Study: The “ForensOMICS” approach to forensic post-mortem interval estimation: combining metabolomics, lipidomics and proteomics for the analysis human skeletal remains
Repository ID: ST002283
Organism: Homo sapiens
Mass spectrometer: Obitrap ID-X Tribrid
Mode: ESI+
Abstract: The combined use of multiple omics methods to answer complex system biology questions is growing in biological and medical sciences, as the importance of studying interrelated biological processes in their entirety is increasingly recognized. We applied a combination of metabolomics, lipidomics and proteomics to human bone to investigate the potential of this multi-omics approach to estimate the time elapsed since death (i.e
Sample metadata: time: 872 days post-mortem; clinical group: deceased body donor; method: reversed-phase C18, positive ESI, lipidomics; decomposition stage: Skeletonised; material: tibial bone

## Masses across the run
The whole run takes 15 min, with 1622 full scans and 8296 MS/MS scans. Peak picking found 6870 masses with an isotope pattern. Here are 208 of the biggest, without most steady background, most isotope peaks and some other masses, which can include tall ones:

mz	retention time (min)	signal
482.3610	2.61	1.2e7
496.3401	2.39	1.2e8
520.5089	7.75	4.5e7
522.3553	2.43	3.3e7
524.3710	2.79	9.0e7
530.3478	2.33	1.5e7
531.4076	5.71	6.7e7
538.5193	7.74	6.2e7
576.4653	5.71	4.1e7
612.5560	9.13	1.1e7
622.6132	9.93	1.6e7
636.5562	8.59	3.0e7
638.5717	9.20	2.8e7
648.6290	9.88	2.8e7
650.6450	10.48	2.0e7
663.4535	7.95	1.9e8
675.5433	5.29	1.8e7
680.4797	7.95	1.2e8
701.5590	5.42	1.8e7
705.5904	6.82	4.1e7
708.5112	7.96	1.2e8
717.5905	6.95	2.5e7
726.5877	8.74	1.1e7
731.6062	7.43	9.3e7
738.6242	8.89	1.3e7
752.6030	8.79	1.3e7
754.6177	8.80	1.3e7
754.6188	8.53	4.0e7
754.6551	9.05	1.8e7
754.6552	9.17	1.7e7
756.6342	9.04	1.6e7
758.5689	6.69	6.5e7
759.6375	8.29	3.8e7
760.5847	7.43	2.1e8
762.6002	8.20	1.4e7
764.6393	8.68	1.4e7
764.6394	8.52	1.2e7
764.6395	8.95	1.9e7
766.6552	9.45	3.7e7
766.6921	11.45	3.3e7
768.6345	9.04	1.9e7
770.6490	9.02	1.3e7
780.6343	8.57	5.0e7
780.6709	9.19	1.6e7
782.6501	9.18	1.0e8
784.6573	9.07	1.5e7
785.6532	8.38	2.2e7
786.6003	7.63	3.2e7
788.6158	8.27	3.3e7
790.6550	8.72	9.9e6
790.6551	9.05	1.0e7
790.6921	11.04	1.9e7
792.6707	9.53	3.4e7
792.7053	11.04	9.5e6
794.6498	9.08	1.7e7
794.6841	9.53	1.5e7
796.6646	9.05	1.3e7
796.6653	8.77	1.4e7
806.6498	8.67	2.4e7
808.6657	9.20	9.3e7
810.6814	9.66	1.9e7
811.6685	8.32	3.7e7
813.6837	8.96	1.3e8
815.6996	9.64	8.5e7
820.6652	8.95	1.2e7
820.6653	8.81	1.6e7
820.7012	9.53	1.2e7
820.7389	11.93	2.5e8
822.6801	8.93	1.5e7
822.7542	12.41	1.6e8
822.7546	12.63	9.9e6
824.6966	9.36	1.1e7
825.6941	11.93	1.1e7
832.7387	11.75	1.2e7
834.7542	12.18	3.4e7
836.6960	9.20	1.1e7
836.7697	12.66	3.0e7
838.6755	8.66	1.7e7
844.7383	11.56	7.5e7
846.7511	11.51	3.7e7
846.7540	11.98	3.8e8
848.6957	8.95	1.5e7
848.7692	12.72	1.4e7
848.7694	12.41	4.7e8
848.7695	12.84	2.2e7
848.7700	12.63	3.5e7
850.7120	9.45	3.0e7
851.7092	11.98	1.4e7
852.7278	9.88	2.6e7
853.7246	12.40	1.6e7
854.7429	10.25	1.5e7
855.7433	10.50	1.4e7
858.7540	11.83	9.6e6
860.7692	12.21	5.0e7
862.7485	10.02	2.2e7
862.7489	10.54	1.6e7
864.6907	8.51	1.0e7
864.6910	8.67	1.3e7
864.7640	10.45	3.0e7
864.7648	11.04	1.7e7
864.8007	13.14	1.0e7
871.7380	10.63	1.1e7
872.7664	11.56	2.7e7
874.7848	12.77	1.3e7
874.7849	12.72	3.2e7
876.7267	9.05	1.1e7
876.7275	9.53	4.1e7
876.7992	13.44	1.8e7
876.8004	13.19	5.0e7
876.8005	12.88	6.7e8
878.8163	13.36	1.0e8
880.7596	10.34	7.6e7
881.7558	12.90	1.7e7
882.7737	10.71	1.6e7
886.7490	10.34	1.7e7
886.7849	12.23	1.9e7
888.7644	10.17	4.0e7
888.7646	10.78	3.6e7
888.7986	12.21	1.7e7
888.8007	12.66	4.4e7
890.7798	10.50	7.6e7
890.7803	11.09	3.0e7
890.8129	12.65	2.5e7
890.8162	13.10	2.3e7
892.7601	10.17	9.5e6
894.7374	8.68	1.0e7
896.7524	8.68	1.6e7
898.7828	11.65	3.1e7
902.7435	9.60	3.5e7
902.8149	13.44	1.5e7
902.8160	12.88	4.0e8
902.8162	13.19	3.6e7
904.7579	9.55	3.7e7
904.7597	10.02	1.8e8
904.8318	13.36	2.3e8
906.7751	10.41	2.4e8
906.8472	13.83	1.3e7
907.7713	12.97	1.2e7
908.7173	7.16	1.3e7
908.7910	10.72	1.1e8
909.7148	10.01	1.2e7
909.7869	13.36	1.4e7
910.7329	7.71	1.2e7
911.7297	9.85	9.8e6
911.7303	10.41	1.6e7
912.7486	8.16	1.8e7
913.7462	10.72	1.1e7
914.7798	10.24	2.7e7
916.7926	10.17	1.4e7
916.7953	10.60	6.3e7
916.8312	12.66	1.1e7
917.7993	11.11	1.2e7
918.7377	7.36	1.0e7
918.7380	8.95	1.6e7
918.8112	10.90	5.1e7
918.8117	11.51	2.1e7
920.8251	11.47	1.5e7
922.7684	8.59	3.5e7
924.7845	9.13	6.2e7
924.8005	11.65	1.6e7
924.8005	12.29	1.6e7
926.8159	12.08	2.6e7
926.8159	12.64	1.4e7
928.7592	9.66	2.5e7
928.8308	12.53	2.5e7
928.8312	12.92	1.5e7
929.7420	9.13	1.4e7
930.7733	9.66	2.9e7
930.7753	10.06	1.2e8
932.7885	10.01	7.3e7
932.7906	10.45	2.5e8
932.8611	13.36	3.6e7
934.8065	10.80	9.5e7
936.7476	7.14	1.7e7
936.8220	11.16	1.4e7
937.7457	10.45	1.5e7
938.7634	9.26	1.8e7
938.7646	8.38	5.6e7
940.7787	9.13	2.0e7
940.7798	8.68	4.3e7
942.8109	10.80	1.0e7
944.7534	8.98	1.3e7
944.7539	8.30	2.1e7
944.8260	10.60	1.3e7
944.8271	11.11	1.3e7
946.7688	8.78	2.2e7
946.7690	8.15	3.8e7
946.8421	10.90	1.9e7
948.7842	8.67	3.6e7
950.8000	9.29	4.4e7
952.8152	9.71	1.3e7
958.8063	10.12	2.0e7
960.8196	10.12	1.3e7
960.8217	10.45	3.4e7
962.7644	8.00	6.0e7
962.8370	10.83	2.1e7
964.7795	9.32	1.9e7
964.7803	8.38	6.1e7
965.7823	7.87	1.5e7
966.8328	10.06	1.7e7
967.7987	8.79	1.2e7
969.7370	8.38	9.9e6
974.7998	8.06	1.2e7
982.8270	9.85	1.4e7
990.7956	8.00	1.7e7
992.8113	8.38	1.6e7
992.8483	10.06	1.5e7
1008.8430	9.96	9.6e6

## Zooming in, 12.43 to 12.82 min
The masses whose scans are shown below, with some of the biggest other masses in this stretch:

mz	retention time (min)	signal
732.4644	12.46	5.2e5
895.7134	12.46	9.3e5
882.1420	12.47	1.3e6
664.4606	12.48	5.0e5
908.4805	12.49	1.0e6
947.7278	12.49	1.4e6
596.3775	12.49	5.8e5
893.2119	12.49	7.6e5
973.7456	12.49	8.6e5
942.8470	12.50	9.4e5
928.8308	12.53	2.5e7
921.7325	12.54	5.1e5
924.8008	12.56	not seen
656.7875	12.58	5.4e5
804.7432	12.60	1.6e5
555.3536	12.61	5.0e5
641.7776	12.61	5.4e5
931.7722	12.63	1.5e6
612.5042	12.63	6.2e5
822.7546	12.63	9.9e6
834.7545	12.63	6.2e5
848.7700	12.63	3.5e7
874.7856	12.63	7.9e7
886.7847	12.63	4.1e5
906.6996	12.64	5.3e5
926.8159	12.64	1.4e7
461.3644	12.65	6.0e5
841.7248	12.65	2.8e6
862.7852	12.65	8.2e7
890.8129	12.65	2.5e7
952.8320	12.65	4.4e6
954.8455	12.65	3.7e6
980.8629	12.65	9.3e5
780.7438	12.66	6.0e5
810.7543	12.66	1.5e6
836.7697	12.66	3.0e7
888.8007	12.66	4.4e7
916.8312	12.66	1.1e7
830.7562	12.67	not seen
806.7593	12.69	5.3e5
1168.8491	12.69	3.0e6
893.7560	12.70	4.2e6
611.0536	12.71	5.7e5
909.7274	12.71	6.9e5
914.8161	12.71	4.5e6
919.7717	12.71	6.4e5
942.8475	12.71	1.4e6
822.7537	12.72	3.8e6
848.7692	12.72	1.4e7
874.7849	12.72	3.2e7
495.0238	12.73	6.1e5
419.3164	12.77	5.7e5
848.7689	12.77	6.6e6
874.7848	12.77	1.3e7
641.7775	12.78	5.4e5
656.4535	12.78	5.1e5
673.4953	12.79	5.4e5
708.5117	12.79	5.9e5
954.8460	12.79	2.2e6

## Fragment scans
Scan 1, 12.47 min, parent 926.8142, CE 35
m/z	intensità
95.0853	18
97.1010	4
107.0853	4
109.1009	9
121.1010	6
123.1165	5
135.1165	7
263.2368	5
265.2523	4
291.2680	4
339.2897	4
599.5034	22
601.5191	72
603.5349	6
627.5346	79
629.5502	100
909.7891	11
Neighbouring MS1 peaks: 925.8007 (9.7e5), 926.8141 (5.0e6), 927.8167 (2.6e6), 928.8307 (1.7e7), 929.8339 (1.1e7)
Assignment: Level 3: TG 56:5 | C59H104O6 | [M+NH4]+.
Annotated peaks: 909.7891 C59H105O6+ loss of NH3 | 629.5502 C41H73O4+ | 627.5346 C41H71O4+ | 603.5349 C39H71O4+ | 601.5191 C39H69O4+ | 599.5034 C39H67O4+ | 339.2897 C21H39O3+ | 265.2523 C18H33O+ | 263.2368 C18H31O+ | 123.1165 C9H15+ | 109.1009 C8H13+ | 107.0853 C8H11+ | 95.0853 C7H11+

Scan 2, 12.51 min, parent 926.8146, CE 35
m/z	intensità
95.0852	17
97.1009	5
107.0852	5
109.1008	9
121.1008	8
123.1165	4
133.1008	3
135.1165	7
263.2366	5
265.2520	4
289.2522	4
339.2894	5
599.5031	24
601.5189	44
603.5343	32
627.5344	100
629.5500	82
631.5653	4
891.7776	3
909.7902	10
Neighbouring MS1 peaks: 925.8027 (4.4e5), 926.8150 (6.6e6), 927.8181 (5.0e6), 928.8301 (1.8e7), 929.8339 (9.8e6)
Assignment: [M+NH4]+ of TG 56:5, C59H104O6 (rule-based lipid annotation). Only the total of carbons and double bonds is known.
Annotated peaks: 909.7902 C59H105O6+ loss of NH3 | 629.5500 C41H73O4+ | 627.5344 C41H71O4+ | 603.5343 C39H71O4+ | 601.5189 C39H69O4+ | 599.5031 C39H67O4+ | 339.2894 C21H39O3+ | 289.2522 C20H33O+ | 265.2520 C18H33O+ | 263.2366 C18H31O+ | 123.1165 C9H15+ | 109.1008 C8H13+ | 107.0852 C8H11+ | 97.1009 C7H13+ | 95.0852 C7H11+

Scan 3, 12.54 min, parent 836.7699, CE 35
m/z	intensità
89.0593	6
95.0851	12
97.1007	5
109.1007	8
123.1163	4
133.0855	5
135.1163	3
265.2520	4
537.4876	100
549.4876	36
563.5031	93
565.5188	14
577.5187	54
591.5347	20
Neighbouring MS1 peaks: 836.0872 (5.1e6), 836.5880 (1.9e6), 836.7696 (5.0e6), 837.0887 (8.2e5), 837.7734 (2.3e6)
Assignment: [M+NH4]+ of TG 49:1, C52H98O6 (rule-based lipid annotation).
Annotated peaks: 591.5347 C38H71O4+ | 577.5187 C37H69O4+ | 565.5188 C36H69O4+ | 563.5031 C36H67O4+ | 549.4876 C35H65O4+ | 537.4876 C34H65O4+ | 265.2520 C18H33O+ | 123.1163 C9H15+ | 109.1007 C8H13+ | 97.1007 C7H13+ | 95.0851 C7H11+

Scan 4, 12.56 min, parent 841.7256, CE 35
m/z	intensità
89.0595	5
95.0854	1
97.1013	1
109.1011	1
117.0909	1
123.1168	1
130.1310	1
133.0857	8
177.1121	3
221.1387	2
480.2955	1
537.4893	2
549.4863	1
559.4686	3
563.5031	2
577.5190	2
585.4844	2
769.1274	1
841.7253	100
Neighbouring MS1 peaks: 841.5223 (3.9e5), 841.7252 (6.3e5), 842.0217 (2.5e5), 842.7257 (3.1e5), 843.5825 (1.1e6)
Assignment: Appears at about the same time as scan 3, and together they fit one molecule, C52H98O6, as [M+NH4]+ there and [M+Na]+ here. That would make the ion C52H98NaO6+.
Annotated peaks: 841.7253 precursor | 585.4844 C36H66NaO4+ | 577.5190 C37H69O4+ | 563.5031 C36H67O4+ | 123.1168 C9H15+ | 117.0909 C6H13O2+ | 109.1011 C8H13+ | 97.1013 C7H13+ | 95.0854 C7H11+

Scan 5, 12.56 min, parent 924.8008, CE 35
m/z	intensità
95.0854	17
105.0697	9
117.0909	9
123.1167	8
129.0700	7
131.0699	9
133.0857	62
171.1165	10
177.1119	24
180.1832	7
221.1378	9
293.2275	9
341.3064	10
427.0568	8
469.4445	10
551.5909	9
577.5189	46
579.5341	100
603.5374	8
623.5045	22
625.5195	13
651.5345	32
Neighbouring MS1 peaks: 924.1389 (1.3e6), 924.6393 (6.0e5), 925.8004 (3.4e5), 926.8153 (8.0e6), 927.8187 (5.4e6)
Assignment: [M+NH4]+ of TG 56:6, C59H102O6 (rule-based lipid annotation).
Annotated peaks: 651.5345 C43H71O4+ | 625.5195 C41H69O4+ | 623.5045 C41H67O4+ | 579.5341 C37H71O4+ | 577.5189 C37H69O4+ | 341.3064 C24H39N+• | 171.1165 C13H15+ | 131.0699 C6H11O3+ | 129.0700 C10H9+ | 123.1167 C9H15+ | 117.0909 C6H13O2+ | 105.0697 C8H9+ | 95.0854 C7H11+

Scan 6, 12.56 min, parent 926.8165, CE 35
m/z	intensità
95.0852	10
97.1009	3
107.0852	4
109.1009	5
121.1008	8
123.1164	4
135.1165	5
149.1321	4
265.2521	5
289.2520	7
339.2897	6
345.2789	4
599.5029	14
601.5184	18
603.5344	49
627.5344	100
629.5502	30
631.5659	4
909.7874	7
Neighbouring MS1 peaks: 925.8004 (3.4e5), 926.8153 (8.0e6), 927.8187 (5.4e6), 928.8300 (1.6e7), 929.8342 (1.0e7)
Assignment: Level 3: TG 56:5 | C59H104O6 | [M+NH4]+.
Annotated peaks: 909.7874 C59H105O6+ loss of NH3 | 631.5659 C41H75O4+ | 629.5502 C41H73O4+ | 627.5344 C41H71O4+ | 603.5344 C39H71O4+ | 601.5184 C39H69O4+ | 599.5029 C39H67O4+ | 339.2897 C21H39O3+ | 289.2520 C20H33O+ | 265.2521 C18H33O+ | 149.1321 C11H17+ | 109.1009 C8H13+ | 107.0852 C8H11+ | 95.0852 C7H11+

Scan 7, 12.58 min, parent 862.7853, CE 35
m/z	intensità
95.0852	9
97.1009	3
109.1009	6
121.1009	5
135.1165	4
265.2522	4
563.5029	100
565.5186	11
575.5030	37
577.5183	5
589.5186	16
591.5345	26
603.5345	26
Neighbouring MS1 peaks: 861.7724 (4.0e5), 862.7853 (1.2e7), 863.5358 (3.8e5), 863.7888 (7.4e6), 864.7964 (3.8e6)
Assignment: [M+NH4]+ of TG 51:2, C54H100O6 (rule-based lipid annotation). Sum composition; the individual chains are not resolved.
Annotated peaks: 603.5345 C39H71O4+ | 591.5345 C38H71O4+ | 589.5186 C38H69O4+ | 577.5183 C37H69O4+ | 575.5030 C37H67O4+ | 565.5186 C36H69O4+ | 563.5029 C36H67O4+ | 109.1009 C8H13+ | 95.0852 C7H11+

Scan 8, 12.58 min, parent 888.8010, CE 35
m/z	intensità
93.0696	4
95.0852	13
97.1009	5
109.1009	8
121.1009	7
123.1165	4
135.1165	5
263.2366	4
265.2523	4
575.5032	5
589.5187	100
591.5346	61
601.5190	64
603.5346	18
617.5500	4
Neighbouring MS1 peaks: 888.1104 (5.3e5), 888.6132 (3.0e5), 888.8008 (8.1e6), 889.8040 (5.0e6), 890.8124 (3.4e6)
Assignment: Lipid: TG 53:3 (C56H102O6, [M+NH4]+).
Annotated peaks: 603.5346 C39H71O4+ | 601.5190 C39H69O4+ | 591.5346 C38H71O4+ | 589.5187 C38H69O4+ | 575.5032 C37H67O4+ | 265.2523 C18H33O+ | 123.1165 C9H15+ | 109.1009 C8H13+ | 97.1009 C7H13+ | 95.0852 C7H11+

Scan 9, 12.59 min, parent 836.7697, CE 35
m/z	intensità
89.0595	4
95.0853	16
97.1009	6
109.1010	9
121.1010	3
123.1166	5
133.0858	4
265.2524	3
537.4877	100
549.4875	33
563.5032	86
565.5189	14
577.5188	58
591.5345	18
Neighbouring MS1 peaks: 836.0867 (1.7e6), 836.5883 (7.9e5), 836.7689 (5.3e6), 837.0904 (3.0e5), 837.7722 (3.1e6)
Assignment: Lipid: TG 49:1 (C52H98O6, [M+NH4]+).
Annotated peaks: 591.5345 C38H71O4+ | 577.5188 C37H69O4+ | 565.5189 C36H69O4+ | 563.5032 C36H67O4+ | 549.4875 C35H65O4+ | 537.4877 C34H65O4+ | 123.1166 C9H15+ | 109.1010 C8H13+ | 97.1009 C7H13+ | 95.0853 C7H11+

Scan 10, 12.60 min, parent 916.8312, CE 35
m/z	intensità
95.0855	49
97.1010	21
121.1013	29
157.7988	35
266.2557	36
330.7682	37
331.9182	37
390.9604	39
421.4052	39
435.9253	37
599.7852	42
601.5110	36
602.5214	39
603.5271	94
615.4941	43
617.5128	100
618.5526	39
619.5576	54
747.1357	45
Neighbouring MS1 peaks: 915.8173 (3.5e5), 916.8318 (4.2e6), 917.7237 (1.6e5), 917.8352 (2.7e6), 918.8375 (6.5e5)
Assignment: Best ion formula, uncertain: C58H110NO6+.

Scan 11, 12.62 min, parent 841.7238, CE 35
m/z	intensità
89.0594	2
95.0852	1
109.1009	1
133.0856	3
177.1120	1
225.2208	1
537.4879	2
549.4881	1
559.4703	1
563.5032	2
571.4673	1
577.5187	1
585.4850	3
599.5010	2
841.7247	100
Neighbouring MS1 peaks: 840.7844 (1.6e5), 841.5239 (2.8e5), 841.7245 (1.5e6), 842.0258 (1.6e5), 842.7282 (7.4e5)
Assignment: Elutes with scan 3, and together they fit one molecule, C52H98O6, as [M+NH4]+ there and [M+Na]+ here. That would make the ion C52H98NaO6+.
Annotated peaks: 841.7247 precursor | 599.5010 C37H68NaO4+ | 585.4850 C36H66NaO4+ | 577.5187 C37H69O4+ | 571.4673 C35H64NaO4+ | 563.5032 C36H67O4+ | 549.4881 C35H65O4+ | 537.4879 C34H65O4+ | 225.2208 C15H29O+ | 109.1009 C8H13+ | 95.0852 C7H11+

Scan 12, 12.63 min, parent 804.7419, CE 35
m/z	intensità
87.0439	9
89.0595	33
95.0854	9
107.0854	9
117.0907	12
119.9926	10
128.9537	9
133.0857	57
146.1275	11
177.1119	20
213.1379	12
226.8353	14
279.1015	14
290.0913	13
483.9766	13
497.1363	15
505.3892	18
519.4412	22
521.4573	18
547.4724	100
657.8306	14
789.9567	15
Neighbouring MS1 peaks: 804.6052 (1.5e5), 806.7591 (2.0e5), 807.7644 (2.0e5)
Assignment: Best ion formula, uncertain: C51H98NO5+. This ion alone may not settle the call. (p = 0.71).
Annotated peaks: 547.4724 C35H63O4+ | 521.4573 C33H61O4+ | 519.4412 C33H59O4+ | 119.9926 C2H2NO5+ | 117.0907 C6H13O2+ | 107.0854 C8H11+ | 95.0854 C7H11+ | 87.0439 C4H7O2+

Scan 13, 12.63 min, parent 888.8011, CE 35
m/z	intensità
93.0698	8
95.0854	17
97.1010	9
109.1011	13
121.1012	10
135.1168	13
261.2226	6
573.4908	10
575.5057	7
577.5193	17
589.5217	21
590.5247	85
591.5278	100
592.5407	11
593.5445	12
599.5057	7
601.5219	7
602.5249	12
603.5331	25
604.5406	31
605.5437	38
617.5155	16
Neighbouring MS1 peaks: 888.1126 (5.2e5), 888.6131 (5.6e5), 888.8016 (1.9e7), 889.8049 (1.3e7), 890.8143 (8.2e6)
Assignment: Level 3: TG 53:3 | C56H102O6 | [M+NH4]+.
Annotated peaks: 617.5155 C39H69O5+ | 604.5406 C39H72O4+• | 603.5331 C39H71O4+ | 602.5249 C39H70O4+• | 590.5247 C38H70O4+• | 577.5193 C37H69O4+ | 109.1011 C8H13+ | 97.1010 C7H13+ | 95.0854 C7H11+ | 93.0698 C7H9+

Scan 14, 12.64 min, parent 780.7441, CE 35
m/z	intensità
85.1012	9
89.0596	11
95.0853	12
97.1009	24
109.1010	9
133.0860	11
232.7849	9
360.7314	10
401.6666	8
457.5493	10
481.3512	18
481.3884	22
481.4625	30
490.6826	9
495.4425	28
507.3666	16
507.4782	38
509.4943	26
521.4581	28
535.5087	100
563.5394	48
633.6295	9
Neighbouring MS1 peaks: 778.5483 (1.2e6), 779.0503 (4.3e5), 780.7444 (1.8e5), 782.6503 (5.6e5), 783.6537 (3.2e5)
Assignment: Likely formula C49H94O5 ([M+NH4]+, ion C49H98NO5+). (p = 0.94). Likely class: Glycerolipids.
Annotated peaks: 633.6295 C46H81+ | 563.5394 C37H71O3+ | 535.5087 C35H67O3+ | 507.4782 C33H63O3+ | 481.4625 C31H61O3+ | 109.1010 C8H13+ | 97.1009 C7H13+ | 95.0853 C7H11+ | 85.1012 C6H13+

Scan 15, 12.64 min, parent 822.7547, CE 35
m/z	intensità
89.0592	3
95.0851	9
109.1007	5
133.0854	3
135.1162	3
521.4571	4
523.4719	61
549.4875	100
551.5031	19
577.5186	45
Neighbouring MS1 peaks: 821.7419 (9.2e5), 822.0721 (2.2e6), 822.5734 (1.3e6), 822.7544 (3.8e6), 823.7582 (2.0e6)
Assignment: Lipid: TG 48:1 (C51H96O6, [M+NH4]+).
Annotated peaks: 577.5186 C37H69O4+ | 551.5031 C35H67O4+ | 549.4875 C35H65O4+ | 523.4719 C33H63O4+ | 109.1007 C8H13+ | 95.0851 C7H11+

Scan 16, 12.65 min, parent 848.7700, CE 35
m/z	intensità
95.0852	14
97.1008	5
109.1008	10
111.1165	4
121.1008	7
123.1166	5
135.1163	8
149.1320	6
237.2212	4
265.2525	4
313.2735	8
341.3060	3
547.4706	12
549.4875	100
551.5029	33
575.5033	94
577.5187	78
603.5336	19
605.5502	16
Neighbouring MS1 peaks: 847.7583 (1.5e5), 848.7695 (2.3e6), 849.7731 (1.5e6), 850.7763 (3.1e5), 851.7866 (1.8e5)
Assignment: Level 3: TG 50:2 | C53H98O6 | [M+NH4]+.
Annotated peaks: 605.5502 C39H73O4+ | 603.5336 C39H71O4+ | 577.5187 C37H69O4+ | 575.5033 C37H67O4+ | 551.5029 C35H67O4+ | 549.4875 C35H65O4+ | 547.4706 C35H63O4+ | 313.2735 C19H37O3+ | 237.2212 C16H29O+ | 149.1320 C11H17+ | 123.1166 C9H15+ | 111.1165 C8H15+ | 109.1008 C8H13+ | 97.1008 C7H13+ | 95.0852 C7H11+

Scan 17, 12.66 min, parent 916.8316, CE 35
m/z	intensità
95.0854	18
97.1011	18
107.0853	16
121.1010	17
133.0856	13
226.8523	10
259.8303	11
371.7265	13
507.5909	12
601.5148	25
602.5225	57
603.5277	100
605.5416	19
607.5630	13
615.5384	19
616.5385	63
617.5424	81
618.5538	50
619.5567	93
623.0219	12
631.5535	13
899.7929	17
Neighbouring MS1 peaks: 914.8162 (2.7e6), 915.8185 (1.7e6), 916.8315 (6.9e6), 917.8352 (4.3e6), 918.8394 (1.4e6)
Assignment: Ion formula C58H110NO6+; adduct and structure open.

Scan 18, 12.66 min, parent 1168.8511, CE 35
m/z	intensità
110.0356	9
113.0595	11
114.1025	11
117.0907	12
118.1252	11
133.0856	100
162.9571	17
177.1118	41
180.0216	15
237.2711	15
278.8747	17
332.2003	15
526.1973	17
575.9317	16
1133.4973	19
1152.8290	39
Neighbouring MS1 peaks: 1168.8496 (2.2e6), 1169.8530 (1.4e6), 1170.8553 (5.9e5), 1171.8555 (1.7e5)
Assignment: [M+NH4]+ of C58H118O21; a weak lead is CCCCCCCCCCCCCCCCCCOCCOCCOCCOCCOCCOCCOCCOCCOCCOCCOCCOCCOCCOCCOCCOCCOCCOCCOCCOCCO or something close to it. A better scan would help confirm this. (p = 0.51).
Annotated peaks: 332.2003 C23H26NO+ | 177.1118 C8H17O4+ | 117.0907 C6H13O2+ | 113.0595 C6H9O2+

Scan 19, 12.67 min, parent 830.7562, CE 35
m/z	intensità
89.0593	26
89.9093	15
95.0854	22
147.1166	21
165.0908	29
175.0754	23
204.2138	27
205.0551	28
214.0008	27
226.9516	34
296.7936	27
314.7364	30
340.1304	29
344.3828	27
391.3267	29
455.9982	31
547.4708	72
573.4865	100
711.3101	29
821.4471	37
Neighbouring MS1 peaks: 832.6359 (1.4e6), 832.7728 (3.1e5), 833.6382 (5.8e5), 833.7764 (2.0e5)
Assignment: Best ion formula, uncertain: C53H100NO5+. A better scan would help confirm this.

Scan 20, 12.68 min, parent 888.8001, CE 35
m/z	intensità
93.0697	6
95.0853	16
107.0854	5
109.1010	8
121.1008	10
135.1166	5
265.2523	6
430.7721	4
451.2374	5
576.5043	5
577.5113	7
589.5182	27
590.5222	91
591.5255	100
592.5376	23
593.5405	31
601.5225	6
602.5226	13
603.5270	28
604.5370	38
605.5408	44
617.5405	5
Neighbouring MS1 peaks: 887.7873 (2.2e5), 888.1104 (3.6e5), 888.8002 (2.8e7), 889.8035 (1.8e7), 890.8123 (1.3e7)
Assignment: Ion formula C56H106NO6+; adduct and structure open.

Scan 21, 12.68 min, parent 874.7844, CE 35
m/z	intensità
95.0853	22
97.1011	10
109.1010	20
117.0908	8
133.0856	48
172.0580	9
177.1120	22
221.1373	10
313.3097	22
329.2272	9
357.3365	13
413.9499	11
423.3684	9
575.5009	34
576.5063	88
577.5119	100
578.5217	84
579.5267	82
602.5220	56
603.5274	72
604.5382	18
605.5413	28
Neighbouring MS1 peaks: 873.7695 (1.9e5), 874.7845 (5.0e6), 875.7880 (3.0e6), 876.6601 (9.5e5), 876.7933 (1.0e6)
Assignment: Ion formula C55H104NO6+; adduct and structure open.

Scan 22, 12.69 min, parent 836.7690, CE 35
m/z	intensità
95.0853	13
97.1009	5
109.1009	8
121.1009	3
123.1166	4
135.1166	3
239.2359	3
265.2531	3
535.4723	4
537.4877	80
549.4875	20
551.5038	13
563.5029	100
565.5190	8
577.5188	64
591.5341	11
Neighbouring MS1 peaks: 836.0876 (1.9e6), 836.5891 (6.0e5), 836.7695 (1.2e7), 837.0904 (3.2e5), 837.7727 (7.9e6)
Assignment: Level 3: TG 49:1 | C52H98O6 | [M+NH4]+. Only the total of carbons and double bonds is known.
Annotated peaks: 591.5341 C38H71O4+ | 577.5188 C37H69O4+ | 565.5190 C36H69O4+ | 563.5029 C36H67O4+ | 551.5038 C35H67O4+ | 549.4875 C35H65O4+ | 537.4877 C34H65O4+ | 109.1009 C8H13+ | 97.1009 C7H13+ | 95.0853 C7H11+

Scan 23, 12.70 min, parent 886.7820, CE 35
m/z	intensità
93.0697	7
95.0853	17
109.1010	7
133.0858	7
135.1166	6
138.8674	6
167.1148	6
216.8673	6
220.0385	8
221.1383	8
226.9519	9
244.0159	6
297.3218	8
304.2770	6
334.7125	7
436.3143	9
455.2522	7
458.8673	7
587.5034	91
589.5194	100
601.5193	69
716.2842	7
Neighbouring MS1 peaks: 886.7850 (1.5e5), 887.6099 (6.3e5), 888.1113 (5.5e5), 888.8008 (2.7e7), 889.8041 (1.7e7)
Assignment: Best ion formula, uncertain: C56H104NO6+.
Annotated peaks: 601.5193 C39H69O4+ | 589.5194 C38H69O4+ | 587.5034 C38H67O4+ | 109.1010 C8H13+ | 95.0853 C7H11+ | 93.0697 C7H9+

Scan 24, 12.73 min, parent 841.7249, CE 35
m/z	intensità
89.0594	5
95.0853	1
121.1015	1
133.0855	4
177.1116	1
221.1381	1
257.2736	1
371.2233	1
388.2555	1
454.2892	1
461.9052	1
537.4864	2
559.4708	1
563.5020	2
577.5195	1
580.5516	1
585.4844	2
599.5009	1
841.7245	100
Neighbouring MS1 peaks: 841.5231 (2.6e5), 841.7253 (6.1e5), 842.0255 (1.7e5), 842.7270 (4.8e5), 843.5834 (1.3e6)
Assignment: Comes out with scan 3, and together they fit one molecule, C52H98O6, as [M+NH4]+ there and [M+Na]+ here. So this ion is probably C52H98NaO6+.
Annotated peaks: 841.7245 precursor | 599.5009 C37H68NaO4+ | 585.4844 C36H66NaO4+ | 577.5195 C37H69O4+ | 95.0853 C7H11+

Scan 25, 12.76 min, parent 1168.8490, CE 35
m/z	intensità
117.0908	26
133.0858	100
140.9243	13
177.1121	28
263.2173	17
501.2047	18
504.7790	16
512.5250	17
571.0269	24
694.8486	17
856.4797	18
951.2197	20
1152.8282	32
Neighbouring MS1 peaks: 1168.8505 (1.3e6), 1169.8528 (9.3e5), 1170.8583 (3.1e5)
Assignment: Best ion formula, uncertain: C58H122NO21+. A better scan would help confirm this.

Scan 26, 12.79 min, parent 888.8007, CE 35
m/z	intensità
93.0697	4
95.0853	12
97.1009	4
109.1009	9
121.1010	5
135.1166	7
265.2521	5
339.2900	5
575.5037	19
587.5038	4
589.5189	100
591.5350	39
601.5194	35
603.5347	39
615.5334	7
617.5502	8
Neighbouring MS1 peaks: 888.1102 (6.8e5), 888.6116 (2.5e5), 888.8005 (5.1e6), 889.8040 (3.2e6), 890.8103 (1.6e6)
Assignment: Lipid: TG 53:3 (C56H102O6, [M+NH4]+). Only the total of carbons and double bonds is known.
Annotated peaks: 617.5502 C40H73O4+ | 615.5334 C40H71O4+ | 603.5347 C39H71O4+ | 601.5194 C39H69O4+ | 591.5350 C38H71O4+ | 589.5189 C38H69O4+ | 587.5038 C38H67O4+ | 575.5037 C37H67O4+ | 339.2900 C21H39O3+ | 265.2521 C18H33O+ | 109.1009 C8H13+ | 97.1009 C7H13+ | 95.0853 C7H11+ | 93.0697 C7H9+

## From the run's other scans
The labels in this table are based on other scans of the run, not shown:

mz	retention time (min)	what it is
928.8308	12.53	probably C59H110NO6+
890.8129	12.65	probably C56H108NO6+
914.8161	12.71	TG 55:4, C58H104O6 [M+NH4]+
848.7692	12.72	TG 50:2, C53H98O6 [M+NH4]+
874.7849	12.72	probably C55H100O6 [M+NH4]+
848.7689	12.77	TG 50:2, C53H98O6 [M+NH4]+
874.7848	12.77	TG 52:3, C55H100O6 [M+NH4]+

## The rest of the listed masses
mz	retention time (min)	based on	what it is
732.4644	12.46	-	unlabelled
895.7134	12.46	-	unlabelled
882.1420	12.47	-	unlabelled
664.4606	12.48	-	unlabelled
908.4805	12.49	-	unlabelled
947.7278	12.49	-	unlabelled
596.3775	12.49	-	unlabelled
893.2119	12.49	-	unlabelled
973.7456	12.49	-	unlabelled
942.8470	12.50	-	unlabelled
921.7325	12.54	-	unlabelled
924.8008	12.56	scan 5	TG 56:6, C59H102O6 [M+NH4]+ (not in the survey scan, so doubtful)
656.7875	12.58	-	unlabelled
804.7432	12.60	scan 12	tentatively C51H98NO5+
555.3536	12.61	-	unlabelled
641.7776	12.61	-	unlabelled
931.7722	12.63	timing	probably [M+Na]+ of the molecule that gives 926.8159 (TG 56:5)
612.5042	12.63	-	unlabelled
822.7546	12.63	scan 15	TG 48:1, C51H96O6 [M+NH4]+
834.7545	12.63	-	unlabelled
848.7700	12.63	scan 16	TG 50:2, C53H98O6 [M+NH4]+
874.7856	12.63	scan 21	probably C55H104NO6+
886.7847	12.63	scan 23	tentatively C56H104NO6+
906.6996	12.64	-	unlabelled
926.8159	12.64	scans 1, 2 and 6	TG 56:5, C59H104O6 [M+NH4]+
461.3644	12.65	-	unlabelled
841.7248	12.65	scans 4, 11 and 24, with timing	probably [M+Na]+ of the molecule that gives 836.7697 (TG 49:1)
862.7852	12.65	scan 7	TG 51:2, C54H100O6 [M+NH4]+
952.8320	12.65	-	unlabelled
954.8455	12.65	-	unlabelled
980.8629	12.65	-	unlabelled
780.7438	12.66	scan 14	probably C49H94O5 [M+NH4]+
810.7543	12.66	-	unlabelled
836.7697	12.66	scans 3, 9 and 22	TG 49:1, C52H98O6 [M+NH4]+
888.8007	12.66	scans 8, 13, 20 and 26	TG 53:3, C56H102O6 [M+NH4]+
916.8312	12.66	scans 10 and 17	tentatively C58H110NO6+
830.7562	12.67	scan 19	tentatively C53H100NO5+ (not in the survey scan, so doubtful)
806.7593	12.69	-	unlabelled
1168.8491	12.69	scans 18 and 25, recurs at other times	tentatively CCCCCCCCCCCCCCCCCCOCCOCCOCCOCCOCCOCCOCCOCCOCCOCCOCCOCCOCCOCCOCCOCCOCCOCCOCCOCCO or an isomer, C58H118O21 [M+NH4]+, usually a lab contaminant (perhaps background, or a peak's tail)
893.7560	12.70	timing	probably [M+Na]+ of the molecule that gives 888.8007 (TG 53:3)
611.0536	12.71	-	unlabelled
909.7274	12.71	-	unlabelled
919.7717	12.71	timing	probably [M+Na]+ of the molecule that gives 914.8161 (TG 55:4)
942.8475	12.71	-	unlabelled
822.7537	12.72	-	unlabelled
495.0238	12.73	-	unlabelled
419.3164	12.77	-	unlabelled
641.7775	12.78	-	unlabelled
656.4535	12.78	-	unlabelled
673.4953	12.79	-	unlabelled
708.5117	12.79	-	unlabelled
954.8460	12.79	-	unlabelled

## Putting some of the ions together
- At 12.64 min, 2 masses probably come from one molecule, TG 56:5 (C59H104O6): 926.8159 [M+NH4]+ and 931.7722 [M+Na]+.
- At 12.66 min, 2 masses probably come from one molecule, TG 53:3 (C56H102O6): 888.8007 [M+NH4]+ and 893.7560 [M+Na]+.
- At 12.66 min, 2 masses probably come from one molecule, TG 49:1 (C52H98O6): 836.7697 [M+NH4]+ and 841.7248 [M+Na]+.
- At 12.71 min, 2 masses probably come from one molecule, TG 55:4 (C58H104O6): 914.8161 [M+NH4]+ and 919.7717 [M+Na]+.